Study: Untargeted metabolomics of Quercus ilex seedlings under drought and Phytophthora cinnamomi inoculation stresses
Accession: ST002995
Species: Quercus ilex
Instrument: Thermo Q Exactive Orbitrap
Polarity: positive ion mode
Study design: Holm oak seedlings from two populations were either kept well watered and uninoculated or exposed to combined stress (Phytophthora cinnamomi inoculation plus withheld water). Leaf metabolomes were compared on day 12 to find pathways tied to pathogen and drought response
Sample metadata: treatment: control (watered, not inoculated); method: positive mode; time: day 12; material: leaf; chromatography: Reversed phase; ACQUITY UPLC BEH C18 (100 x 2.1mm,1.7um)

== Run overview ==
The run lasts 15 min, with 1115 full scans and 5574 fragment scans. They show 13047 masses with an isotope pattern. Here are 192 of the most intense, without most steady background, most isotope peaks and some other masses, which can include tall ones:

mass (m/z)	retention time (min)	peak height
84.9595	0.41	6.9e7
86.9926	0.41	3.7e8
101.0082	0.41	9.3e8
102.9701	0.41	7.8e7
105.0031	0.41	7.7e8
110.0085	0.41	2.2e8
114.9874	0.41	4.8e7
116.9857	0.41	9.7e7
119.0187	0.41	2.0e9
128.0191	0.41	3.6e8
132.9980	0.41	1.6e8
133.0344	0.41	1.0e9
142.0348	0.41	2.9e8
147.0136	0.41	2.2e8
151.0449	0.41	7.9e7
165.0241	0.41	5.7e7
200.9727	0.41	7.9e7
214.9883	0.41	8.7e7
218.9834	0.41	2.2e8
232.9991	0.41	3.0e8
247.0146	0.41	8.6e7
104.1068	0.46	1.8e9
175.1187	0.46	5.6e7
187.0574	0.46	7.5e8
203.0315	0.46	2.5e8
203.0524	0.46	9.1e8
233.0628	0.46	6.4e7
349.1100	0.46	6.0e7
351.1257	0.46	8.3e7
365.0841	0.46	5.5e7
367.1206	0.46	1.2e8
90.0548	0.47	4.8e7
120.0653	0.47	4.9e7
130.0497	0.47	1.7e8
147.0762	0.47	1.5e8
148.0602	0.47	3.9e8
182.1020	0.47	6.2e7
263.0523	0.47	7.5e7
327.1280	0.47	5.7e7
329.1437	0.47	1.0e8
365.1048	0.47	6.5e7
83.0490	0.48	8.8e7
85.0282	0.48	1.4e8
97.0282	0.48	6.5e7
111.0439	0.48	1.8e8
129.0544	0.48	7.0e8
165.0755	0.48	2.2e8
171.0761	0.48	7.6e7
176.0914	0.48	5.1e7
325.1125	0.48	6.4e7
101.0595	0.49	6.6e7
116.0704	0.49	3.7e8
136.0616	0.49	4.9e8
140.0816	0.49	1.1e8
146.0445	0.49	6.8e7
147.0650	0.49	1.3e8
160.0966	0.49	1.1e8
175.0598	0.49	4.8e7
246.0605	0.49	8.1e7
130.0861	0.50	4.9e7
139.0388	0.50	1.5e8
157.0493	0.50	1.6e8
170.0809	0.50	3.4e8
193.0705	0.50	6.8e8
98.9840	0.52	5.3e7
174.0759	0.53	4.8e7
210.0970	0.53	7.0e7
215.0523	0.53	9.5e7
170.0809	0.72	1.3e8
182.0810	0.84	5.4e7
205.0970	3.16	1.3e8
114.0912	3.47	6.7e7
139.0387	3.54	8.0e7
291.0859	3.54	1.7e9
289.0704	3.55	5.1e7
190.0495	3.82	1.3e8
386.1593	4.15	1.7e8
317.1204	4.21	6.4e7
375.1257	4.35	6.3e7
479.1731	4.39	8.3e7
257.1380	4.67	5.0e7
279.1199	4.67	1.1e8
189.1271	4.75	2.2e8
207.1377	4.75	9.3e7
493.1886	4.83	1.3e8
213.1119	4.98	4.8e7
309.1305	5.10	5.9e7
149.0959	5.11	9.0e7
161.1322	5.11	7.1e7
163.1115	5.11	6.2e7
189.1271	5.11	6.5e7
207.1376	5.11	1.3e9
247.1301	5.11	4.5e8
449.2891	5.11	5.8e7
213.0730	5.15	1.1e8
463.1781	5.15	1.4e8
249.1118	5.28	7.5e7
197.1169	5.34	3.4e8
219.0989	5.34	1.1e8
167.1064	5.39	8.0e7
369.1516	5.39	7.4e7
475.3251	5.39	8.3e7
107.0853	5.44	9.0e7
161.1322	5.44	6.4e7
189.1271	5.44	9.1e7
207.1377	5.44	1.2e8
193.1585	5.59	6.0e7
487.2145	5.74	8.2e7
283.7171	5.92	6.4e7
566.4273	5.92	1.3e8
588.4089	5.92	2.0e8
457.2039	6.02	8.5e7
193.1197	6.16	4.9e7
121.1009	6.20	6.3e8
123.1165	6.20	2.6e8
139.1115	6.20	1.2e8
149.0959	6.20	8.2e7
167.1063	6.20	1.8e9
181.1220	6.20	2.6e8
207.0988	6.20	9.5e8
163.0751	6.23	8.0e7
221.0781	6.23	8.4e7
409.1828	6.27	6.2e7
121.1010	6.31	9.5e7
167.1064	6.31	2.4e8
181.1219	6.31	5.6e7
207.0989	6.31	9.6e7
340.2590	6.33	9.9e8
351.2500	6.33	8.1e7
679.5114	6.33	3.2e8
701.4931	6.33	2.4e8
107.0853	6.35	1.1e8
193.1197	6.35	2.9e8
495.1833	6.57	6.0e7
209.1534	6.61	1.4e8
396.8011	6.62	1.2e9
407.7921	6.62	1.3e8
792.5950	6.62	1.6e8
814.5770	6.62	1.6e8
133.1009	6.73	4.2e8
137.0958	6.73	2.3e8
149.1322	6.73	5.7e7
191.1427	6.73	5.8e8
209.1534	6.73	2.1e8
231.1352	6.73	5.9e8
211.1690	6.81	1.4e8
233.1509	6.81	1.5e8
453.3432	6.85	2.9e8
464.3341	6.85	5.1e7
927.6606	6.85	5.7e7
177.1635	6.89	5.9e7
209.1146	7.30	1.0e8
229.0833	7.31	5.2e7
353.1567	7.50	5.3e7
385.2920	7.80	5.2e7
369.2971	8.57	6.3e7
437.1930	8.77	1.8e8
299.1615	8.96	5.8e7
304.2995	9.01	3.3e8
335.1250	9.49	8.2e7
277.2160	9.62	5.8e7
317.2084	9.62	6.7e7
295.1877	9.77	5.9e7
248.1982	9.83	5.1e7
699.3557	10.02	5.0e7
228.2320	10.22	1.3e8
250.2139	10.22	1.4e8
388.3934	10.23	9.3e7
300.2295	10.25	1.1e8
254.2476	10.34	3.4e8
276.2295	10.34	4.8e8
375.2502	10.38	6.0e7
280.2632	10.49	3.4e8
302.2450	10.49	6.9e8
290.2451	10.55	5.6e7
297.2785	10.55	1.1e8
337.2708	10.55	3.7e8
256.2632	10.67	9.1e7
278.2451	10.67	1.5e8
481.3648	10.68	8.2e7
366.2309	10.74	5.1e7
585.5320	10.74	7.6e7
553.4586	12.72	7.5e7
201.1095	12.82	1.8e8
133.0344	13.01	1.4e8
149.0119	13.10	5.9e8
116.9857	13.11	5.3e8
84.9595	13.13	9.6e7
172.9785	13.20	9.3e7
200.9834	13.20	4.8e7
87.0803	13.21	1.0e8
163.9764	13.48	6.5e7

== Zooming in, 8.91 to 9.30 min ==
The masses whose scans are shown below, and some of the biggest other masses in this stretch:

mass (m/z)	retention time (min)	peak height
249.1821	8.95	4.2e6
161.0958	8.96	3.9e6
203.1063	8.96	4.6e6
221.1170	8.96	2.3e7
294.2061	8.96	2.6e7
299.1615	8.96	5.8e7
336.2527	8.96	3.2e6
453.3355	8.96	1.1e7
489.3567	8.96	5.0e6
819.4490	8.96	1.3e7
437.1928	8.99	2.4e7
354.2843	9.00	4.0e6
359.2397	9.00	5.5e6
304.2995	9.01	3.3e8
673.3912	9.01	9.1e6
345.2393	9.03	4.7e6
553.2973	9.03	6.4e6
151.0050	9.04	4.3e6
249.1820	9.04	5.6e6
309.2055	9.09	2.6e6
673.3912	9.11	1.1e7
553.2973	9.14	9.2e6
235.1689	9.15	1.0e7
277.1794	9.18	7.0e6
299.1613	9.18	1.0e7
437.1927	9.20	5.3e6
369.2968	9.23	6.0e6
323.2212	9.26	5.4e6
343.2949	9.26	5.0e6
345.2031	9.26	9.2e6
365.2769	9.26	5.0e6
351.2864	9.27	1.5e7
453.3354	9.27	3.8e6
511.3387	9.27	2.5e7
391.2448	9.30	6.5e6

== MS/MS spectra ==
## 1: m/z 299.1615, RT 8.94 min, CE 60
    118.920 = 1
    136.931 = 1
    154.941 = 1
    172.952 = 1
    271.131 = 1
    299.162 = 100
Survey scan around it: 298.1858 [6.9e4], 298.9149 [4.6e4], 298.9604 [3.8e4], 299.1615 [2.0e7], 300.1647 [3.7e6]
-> Ion formula C17H24NaO3+; adduct and structure open. Another ion of the same compound would help confirm this.

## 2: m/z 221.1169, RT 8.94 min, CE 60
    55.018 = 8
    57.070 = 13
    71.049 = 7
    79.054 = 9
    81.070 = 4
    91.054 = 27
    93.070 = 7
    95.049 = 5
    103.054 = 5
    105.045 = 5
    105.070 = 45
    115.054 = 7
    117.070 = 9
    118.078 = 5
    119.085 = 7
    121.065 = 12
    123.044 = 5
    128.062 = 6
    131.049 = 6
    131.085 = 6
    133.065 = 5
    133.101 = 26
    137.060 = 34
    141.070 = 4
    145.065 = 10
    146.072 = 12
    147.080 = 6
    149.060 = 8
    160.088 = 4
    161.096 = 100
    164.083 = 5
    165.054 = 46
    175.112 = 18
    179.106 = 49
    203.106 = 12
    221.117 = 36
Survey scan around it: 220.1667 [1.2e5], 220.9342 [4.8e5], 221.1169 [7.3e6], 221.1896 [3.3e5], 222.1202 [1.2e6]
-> Ion formula C13H17O3+; adduct and structure open. Confidence 1.00.
Annotated peaks:
  221.117 precursor
  203.106 C13H15O2+ (loss of H2O)
  179.106 C11H15O2+ (loss of C2H2O)
  175.112 C12H15O+ (loss of CH2O2)
  165.054 C9H9O3+ (loss of C4H8)
  161.096 C11H13O+ (loss of C2H4O2)
  149.060 C9H9O2+ (loss of C4H8O)
  147.080 C10H11O+ (loss of C3H6O2)
  146.072 C10H10O+•
  145.065 C10H9O+ (loss of C3H8O2)
  137.060 C8H9O2+ (loss of C5H8O)
  133.101 C10H13+ (loss of C3H4O3)
  133.065 C9H9O+ (loss of C4H8O2)
  131.085 C10H11+ (loss of C3H6O3)
  131.049 C9H7O+ (loss of C4H10O2)
  123.044 C7H7O2+ (loss of C6H10O)
  121.065 C8H9O+
  119.085 C9H11+
  117.070 C9H9+
  115.054 C9H7+
  105.070 C8H9+
  103.054 C8H7+
  95.049 C6H7O+
  93.070 C7H9+
  91.054 C7H7+
  79.054 C6H7+
  71.049 C4H7O+
  57.070 C4H9+
  55.018 C3H3O+

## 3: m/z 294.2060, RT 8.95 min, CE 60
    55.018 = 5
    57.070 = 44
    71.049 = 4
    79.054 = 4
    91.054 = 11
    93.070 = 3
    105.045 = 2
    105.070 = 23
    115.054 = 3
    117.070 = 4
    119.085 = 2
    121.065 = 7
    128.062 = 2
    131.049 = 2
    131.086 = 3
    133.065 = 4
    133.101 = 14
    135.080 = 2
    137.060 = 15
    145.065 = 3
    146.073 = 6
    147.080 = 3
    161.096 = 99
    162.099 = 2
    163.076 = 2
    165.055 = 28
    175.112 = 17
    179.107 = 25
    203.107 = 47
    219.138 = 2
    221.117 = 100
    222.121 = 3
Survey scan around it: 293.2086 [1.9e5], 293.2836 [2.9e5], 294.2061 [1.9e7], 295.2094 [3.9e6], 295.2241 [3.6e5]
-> Ion formula C17H28NO3+; adduct and structure open. Confidence 1.00.
Annotated peaks:
  221.117 C13H17O3+ (loss of C4H11N)
  179.107 C11H15O2+
  175.112 C12H15O+
  165.055 C9H9O3+
  161.096 C11H13O+
  137.060 C8H9O2+
  133.101 C10H13+
  133.065 C9H9O+
  121.065 C8H9O+
  105.070 C8H9+
  91.054 C7H7+
  79.054 C6H7+
  57.070 C4H9+
  55.018 C3H3O+

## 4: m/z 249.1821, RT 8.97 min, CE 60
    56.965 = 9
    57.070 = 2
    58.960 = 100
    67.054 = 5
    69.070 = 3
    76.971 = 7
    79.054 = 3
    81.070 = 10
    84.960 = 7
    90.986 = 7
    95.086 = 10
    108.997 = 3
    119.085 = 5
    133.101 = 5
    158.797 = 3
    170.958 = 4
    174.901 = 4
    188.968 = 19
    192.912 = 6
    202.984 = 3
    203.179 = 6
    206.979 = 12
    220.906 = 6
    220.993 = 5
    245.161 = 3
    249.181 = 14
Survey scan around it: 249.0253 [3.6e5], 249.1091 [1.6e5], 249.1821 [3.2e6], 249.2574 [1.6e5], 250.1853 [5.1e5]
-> Fragments with one fitting formula: 95.086 C7H11+, 81.070 C6H9+, 67.054 C5H7+.

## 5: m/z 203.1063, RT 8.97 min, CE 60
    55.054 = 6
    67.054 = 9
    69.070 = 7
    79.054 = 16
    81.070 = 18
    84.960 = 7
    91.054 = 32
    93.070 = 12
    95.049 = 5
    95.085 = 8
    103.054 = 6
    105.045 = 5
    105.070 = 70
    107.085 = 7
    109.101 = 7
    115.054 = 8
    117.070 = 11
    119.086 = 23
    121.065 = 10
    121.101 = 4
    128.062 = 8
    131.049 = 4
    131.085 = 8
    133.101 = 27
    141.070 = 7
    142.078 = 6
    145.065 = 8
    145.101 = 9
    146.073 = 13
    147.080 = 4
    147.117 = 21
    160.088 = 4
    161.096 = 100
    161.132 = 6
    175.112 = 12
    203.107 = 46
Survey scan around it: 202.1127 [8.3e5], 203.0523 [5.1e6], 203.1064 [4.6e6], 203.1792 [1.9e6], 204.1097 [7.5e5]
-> Comes out with scan 2, whose fragments include this mass, so it may be a piece formed before the scan. From this scan alone: Ion formula C13H15O2+; adduct and structure open. Confidence 1.00.
Annotated peaks:
  203.107 precursor
  175.112 C12H15O+ (loss of CO)
  161.096 C11H13O+ (loss of C2H2O)
  147.117 C11H15+ (loss of C2O2)
  147.080 C10H11O+ (loss of C3H4O)
  146.073 C10H10O+•
  145.101 C11H13+ (loss of C2H2O2)
  145.065 C10H9O+ (loss of C3H6O)
  141.070 C11H9+ (loss of C2H6O2)
  133.101 C10H13+ (loss of C3H2O2)
  131.085 C10H11+ (loss of C3H4O2)
  131.049 C9H7O+ (loss of C4H8O)
  121.101 C9H13+ (loss of C4H2O2)
  121.065 C8H9O+ (loss of C5H6O)
  119.086 C9H11+ (loss of C4H4O2)
  117.070 C9H9+ (loss of C4H6O2)
  115.054 C9H7+ (loss of C4H8O2)
  107.085 C8H11+ (loss of C5H4O2)
  105.070 C8H9+ (loss of C5H6O2)
  103.054 C8H7+
  95.085 C7H11+
  95.049 C6H7O+
  93.070 C7H9+
  91.054 C7H7+
  81.070 C6H9+
  79.054 C6H7+
  69.070 C5H9+
  67.054 C5H7+
  55.054 C4H7+

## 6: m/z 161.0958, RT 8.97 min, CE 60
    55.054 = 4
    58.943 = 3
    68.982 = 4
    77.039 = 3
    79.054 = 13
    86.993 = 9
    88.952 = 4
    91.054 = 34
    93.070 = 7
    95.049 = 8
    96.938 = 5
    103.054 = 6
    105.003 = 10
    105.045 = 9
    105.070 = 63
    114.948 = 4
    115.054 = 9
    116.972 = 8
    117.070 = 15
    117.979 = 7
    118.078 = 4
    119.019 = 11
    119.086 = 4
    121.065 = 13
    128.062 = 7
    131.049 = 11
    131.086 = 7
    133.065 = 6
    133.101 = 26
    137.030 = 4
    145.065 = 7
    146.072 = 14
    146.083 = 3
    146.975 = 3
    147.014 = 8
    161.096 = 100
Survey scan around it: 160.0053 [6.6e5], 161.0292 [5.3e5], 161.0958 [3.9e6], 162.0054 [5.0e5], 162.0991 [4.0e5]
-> Appears at about the same time as scan 2, which has this ion among its fragments, so it may be a piece broken off in the ion source. From this scan alone: Ion formula C11H13O+; adduct and structure open. May be an in-source fragment. Confidence 0.98.
Annotated peaks:
  161.096 precursor
  146.072 C10H10O+•
  145.065 C10H9O+ (loss of CH4)
  133.101 C10H13+ (loss of CO)
  133.065 C9H9O+ (loss of C2H4)
  131.086 C10H11+ (loss of CH2O)
  131.049 C9H7O+ (loss of C2H6)
  128.062 C10H8+•
  121.065 C8H9O+ (loss of C3H4)
  119.086 C9H11+ (loss of C2H2O)
  117.070 C9H9+ (loss of C2H4O)
  115.054 C9H7+ (loss of C2H6O)
  105.070 C8H9+ (loss of C3H4O)
  103.054 C8H7+ (loss of C3H6O)
  95.049 C6H7O+ (loss of C5H6)
  93.070 C7H9+ (loss of C4H4O)
  91.054 C7H7+ (loss of C4H6O)
  79.054 C6H7+ (loss of C5H6O)
  77.039 C6H5+ (loss of C5H8O)
  55.054 C4H7+

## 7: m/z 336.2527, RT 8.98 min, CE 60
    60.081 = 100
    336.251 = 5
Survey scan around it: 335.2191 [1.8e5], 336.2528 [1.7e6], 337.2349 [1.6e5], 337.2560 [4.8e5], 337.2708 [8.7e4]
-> Ion formula C20H34NO3+; adduct and structure open. Confidence 0.95.
Ranked candidates:
  Tripterifordin, CC1(O)CC23CCC4C5(C)CCCC4(COC5=O)C2CCC1C3 as [M+NH4]+ (0.24)
  4-(4-hexoxybenzoyl)oxybutyl-trimethylazanium, CCCCCCOc1ccc(C(=O)OCCCC[N+](C)(C)C)cc1 as [M]+ (0.03)
  none of these (0.73)
Annotated peaks:
  336.251 precursor
  60.081 C3H10N+

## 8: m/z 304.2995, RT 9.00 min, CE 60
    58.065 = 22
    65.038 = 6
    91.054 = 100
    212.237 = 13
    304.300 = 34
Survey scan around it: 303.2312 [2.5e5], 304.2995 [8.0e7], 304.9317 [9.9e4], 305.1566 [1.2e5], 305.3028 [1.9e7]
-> Ion formula C21H38N+; adduct and structure open. Confidence 1.00. Class: Benzene and substituted derivatives.
Annotated peaks:
  304.300 precursor
  212.237 C14H30N+ (loss of C7H8)
  91.054 C7H7+
  65.038 C5H5+
  58.065 C3H8N+

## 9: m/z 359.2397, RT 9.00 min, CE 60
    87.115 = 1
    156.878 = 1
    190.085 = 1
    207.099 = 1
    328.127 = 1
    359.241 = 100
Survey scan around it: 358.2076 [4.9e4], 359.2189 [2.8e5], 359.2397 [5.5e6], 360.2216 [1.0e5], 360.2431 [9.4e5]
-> Ion formula C17H36NaO6+; adduct and structure open. Another ion of the same compound would help confirm this.

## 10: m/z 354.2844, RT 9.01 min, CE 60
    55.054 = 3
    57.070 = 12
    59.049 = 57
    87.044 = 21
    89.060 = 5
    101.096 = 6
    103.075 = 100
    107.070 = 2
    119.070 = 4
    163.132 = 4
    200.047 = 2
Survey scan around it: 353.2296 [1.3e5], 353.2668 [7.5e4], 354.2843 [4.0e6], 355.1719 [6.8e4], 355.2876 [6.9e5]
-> C17H40NO6+; most likely C17H36O6 as [M+NH4]+. No structure assigned. Confidence 0.94. Class: Organooxygen compounds.
Ranked candidates for C17H36O6 [M+NH4]+:
  CCCCOCCOCCOCOCCOCCOCCCC (0.42)
  none of these (0.58)
Annotated peaks:
  119.070 C5H11O3+
  103.075 C5H11O2+
  101.096 C6H13O+
  89.060 C4H9O2+
  87.044 C4H7O2+
  59.049 C3H7O+
  57.070 C4H9+

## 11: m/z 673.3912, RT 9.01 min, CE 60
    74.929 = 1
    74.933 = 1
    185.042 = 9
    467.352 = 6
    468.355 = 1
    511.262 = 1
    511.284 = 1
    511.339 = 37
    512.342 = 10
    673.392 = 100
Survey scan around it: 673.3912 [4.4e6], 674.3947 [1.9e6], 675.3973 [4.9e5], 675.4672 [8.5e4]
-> C36H58NaO10+; most likely C36H58O10 as [M+Na]+. No structure assigned. Confidence 0.97. Class: Prenol lipids.
Ranked candidates for C36H58O10 [M+Na]+:
  Pedunculoside, CC1CCC2(C(=O)OC3OC(CO)C(O)C(O)C3O)CCC3(C)C(=CCC4C5(C)CCC(O)C(C)(CO)C5CCC43C)C2C1(C)O (0.07)
  CC1C(CO)CCC2(C(=O)OC3OC(CO)C(O)C(O)C3O)CCC3(C)C(=CCC4C5(C)CC(O)C(O)C(C)(C)C5CCC43C)C12 (0.04)
  Rosamultin, CC1CCC2(C(=O)OC3OC(CO)C(O)C(O)C3O)CCC3(C)C(=CCC4C5(C)CC(O)C(O)C(C)(C)C5CCC43C)C2C1(C)O (0.03)
  none of these (0.86)
Annotated peaks:
  673.392 precursor
  511.339 C30H48NaO5+
  467.352 C31H47O3+
  185.042 C6H10NaO5+

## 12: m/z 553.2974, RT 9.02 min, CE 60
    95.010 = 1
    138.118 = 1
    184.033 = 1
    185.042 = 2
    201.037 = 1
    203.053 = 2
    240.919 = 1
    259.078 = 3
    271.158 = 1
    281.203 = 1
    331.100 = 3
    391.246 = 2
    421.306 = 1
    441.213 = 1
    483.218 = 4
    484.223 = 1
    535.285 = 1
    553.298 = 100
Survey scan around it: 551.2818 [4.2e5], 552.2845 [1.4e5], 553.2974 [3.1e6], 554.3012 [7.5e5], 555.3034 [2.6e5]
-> A weak lead: MGMG 18:3;O, C27H46O10, [M+Na]+. Confidence 0.55.
Annotated peaks:
  553.298 precursor
  483.218 C22H36NaO10+ (loss of C5H10)
  391.246 C21H36NaO5+
  331.100 C12H20NaO9+
  259.078 C9H16NaO7+
  203.053 C6H12NaO6+
  201.037 C6H10NaO6+
  185.042 C6H10NaO5+
  95.010 C3H4NaO2+

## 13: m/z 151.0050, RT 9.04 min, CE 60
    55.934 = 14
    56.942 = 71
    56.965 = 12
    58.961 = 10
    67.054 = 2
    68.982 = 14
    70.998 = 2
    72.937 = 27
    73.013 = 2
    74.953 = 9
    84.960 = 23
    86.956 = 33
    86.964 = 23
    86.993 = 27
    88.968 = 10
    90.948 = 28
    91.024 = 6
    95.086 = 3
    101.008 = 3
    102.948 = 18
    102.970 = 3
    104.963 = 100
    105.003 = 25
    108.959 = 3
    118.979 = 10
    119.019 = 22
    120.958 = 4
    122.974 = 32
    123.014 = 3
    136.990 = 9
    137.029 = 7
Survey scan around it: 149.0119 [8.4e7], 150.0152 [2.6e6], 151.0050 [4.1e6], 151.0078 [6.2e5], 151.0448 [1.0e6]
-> Likely inorganic or metal-containing ion. Confidence 0.80.

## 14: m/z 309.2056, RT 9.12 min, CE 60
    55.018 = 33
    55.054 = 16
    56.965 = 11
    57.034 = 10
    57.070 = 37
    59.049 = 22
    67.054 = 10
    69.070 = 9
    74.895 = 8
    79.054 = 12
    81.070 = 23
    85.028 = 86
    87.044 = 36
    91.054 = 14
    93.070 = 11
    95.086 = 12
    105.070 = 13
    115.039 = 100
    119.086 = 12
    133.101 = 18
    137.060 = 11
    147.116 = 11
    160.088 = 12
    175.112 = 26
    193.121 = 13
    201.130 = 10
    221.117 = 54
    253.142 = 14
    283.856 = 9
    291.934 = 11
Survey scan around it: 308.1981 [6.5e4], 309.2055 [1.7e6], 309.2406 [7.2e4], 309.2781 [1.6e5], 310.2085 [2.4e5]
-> Ion formula C18H29O4+; adduct and structure open. Confidence 0.97.
Annotated peaks:
  221.117 C13H17O3+ (loss of C5H12O)
  175.112 C12H15O+
  160.088 C11H12O+•
  147.116 C11H15+
  137.060 C8H9O2+
  133.101 C10H13+
  119.086 C9H11+
  115.039 C5H7O3+
  105.070 C8H9+
  95.086 C7H11+
  93.070 C7H9+
  91.054 C7H7+
  87.044 C4H7O2+
  85.028 C4H5O2+
  81.070 C6H9+
  79.054 C6H7+
  69.070 C5H9+
  67.054 C5H7+
  59.049 C3H7O+
  57.070 C4H9+
  57.034 C3H5O+
  55.054 C4H7+
  55.018 C3H3O+

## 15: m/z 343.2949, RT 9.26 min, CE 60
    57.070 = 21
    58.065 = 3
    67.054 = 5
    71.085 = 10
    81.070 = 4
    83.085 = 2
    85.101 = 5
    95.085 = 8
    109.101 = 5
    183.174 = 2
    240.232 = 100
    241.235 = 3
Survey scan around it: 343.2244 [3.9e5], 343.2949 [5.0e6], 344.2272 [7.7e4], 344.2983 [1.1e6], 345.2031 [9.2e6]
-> [M+H]+ of Lauramidopropyl betaine (C19H38N2O3); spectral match. C(CCNC(=O)CCCCCCCCCCC)[N+](C)(C)CC(=O)[O-] Branching and double-bond position are not determined by this spectrum.
Annotated peaks:
  240.232 C15H30NO+
  183.174 C12H23O+
  109.101 C8H13+
  95.085 C7H11+
  85.101 C6H13+
  83.085 C6H11+
  81.070 C6H9+
  71.085 C5H11+
  67.054 C5H7+
  58.065 C3H8N+
  57.070 C4H9+

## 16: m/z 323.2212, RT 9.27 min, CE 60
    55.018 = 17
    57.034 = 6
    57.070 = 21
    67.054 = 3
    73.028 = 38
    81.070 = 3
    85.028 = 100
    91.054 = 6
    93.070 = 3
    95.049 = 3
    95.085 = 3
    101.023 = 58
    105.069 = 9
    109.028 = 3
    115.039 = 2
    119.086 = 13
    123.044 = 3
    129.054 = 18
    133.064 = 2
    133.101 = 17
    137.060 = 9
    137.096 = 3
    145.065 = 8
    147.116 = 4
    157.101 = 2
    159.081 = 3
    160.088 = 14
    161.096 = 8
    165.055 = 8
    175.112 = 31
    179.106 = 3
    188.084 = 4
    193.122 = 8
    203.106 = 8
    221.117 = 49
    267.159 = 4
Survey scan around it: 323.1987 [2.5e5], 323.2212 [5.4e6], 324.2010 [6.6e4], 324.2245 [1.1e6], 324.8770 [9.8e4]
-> C19H31O4+; most likely C19H30O4 as [M+H]+. No structure assigned. Confidence 0.89.
Annotated peaks:
  267.159 C15H23O4+ (loss of C4H8)
  221.117 C13H17O3+
  193.122 C12H17O2+
  175.112 C12H15O+
  165.055 C9H9O3+
  161.096 C11H13O+
  160.088 C11H12O+•
  145.065 C10H9O+
  137.060 C8H9O2+
  133.101 C10H13+
  129.054 C6H9O3+
  119.086 C9H11+
  105.069 C8H9+
  101.023 C4H5O3+
  91.054 C7H7+
  85.028 C4H5O2+
  73.028 C3H5O2+
  57.070 C4H9+
  57.034 C3H5O+
  55.018 C3H3O+

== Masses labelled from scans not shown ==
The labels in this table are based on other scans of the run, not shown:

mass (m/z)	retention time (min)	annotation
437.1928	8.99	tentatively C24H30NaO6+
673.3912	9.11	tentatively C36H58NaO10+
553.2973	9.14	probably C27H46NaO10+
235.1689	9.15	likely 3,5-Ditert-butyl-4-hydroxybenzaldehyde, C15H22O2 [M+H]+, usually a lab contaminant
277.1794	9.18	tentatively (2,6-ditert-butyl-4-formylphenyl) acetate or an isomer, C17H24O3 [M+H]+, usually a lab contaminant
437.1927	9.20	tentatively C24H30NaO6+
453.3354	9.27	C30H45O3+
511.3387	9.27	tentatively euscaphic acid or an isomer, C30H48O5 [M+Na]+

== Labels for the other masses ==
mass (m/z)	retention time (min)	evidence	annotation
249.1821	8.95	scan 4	unlabelled
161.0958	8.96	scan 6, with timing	C11H13O+, probably an in-source fragment of the molecule that gives 294.2061 (C17H28NO3+)
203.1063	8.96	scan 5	C13H15O2+
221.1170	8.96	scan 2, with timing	C13H17O3+, probably an in-source fragment of the molecule that gives 294.2061 (C17H28NO3+)
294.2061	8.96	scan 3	C17H28NO3+
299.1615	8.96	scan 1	probably C17H24NaO3+
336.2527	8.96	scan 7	C20H34NO3+
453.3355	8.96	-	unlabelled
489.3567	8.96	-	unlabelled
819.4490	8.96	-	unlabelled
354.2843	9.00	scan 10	probably C17H36O6 [M+NH4]+
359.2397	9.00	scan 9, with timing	probably [M+Na]+ of the molecule that gives 354.2843 (C17H36O6)
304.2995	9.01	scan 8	C21H38N+
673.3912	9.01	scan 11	probably C36H58O10 [M+Na]+
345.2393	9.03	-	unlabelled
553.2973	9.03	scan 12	tentatively MGMG 18:3;O, C27H46O10 [M+Na]+
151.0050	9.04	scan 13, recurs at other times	probably an inorganic or metal-containing ion (perhaps background, or a peak's tail)
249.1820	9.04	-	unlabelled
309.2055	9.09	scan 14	C18H29O4+
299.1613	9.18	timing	probably [M+Na]+ of the molecule that gives 277.1794 (tentatively (2,6-ditert-butyl-4-formylphenyl) acetate or an isomer), usually a lab contaminant
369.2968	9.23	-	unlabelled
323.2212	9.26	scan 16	probably C19H30O4 [M+H]+
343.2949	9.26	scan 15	putatively Lauramidopropyl betaine or an isomer, C19H38N2O3 [M+H]+, usually a lab contaminant
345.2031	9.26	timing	probably [M+Na]+ of the molecule that gives 323.2212 (C19H30O4)
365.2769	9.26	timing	probably [M+Na]+ of the molecule that gives 343.2949 (putatively Lauramidopropyl betaine or an isomer), usually a lab contaminant
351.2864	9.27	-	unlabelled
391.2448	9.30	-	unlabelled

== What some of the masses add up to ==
- At 9.00 min, 2 masses probably come from one molecule, C17H36O6: 354.2843 [M+NH4]+ and 359.2397 [M+Na]+.
- At 9.18 min, 2 masses probably come from one molecule, tentatively (2,6-ditert-butyl-4-formylphenyl) acetate or an isomer (C17H24O3), usually a lab contaminant: 277.1794 [M+H]+ and 299.1613 [M+Na]+.
- At 9.26 min, 2 masses probably come from one molecule, putatively Lauramidopropyl betaine or an isomer (C19H38N2O3), usually a lab contaminant: 343.2949 [M+H]+ and 365.2769 [M+Na]+.
- At 9.26 min, 2 masses probably come from one molecule, C19H30O4: 323.2212 [M+H]+ and 345.2031 [M+Na]+.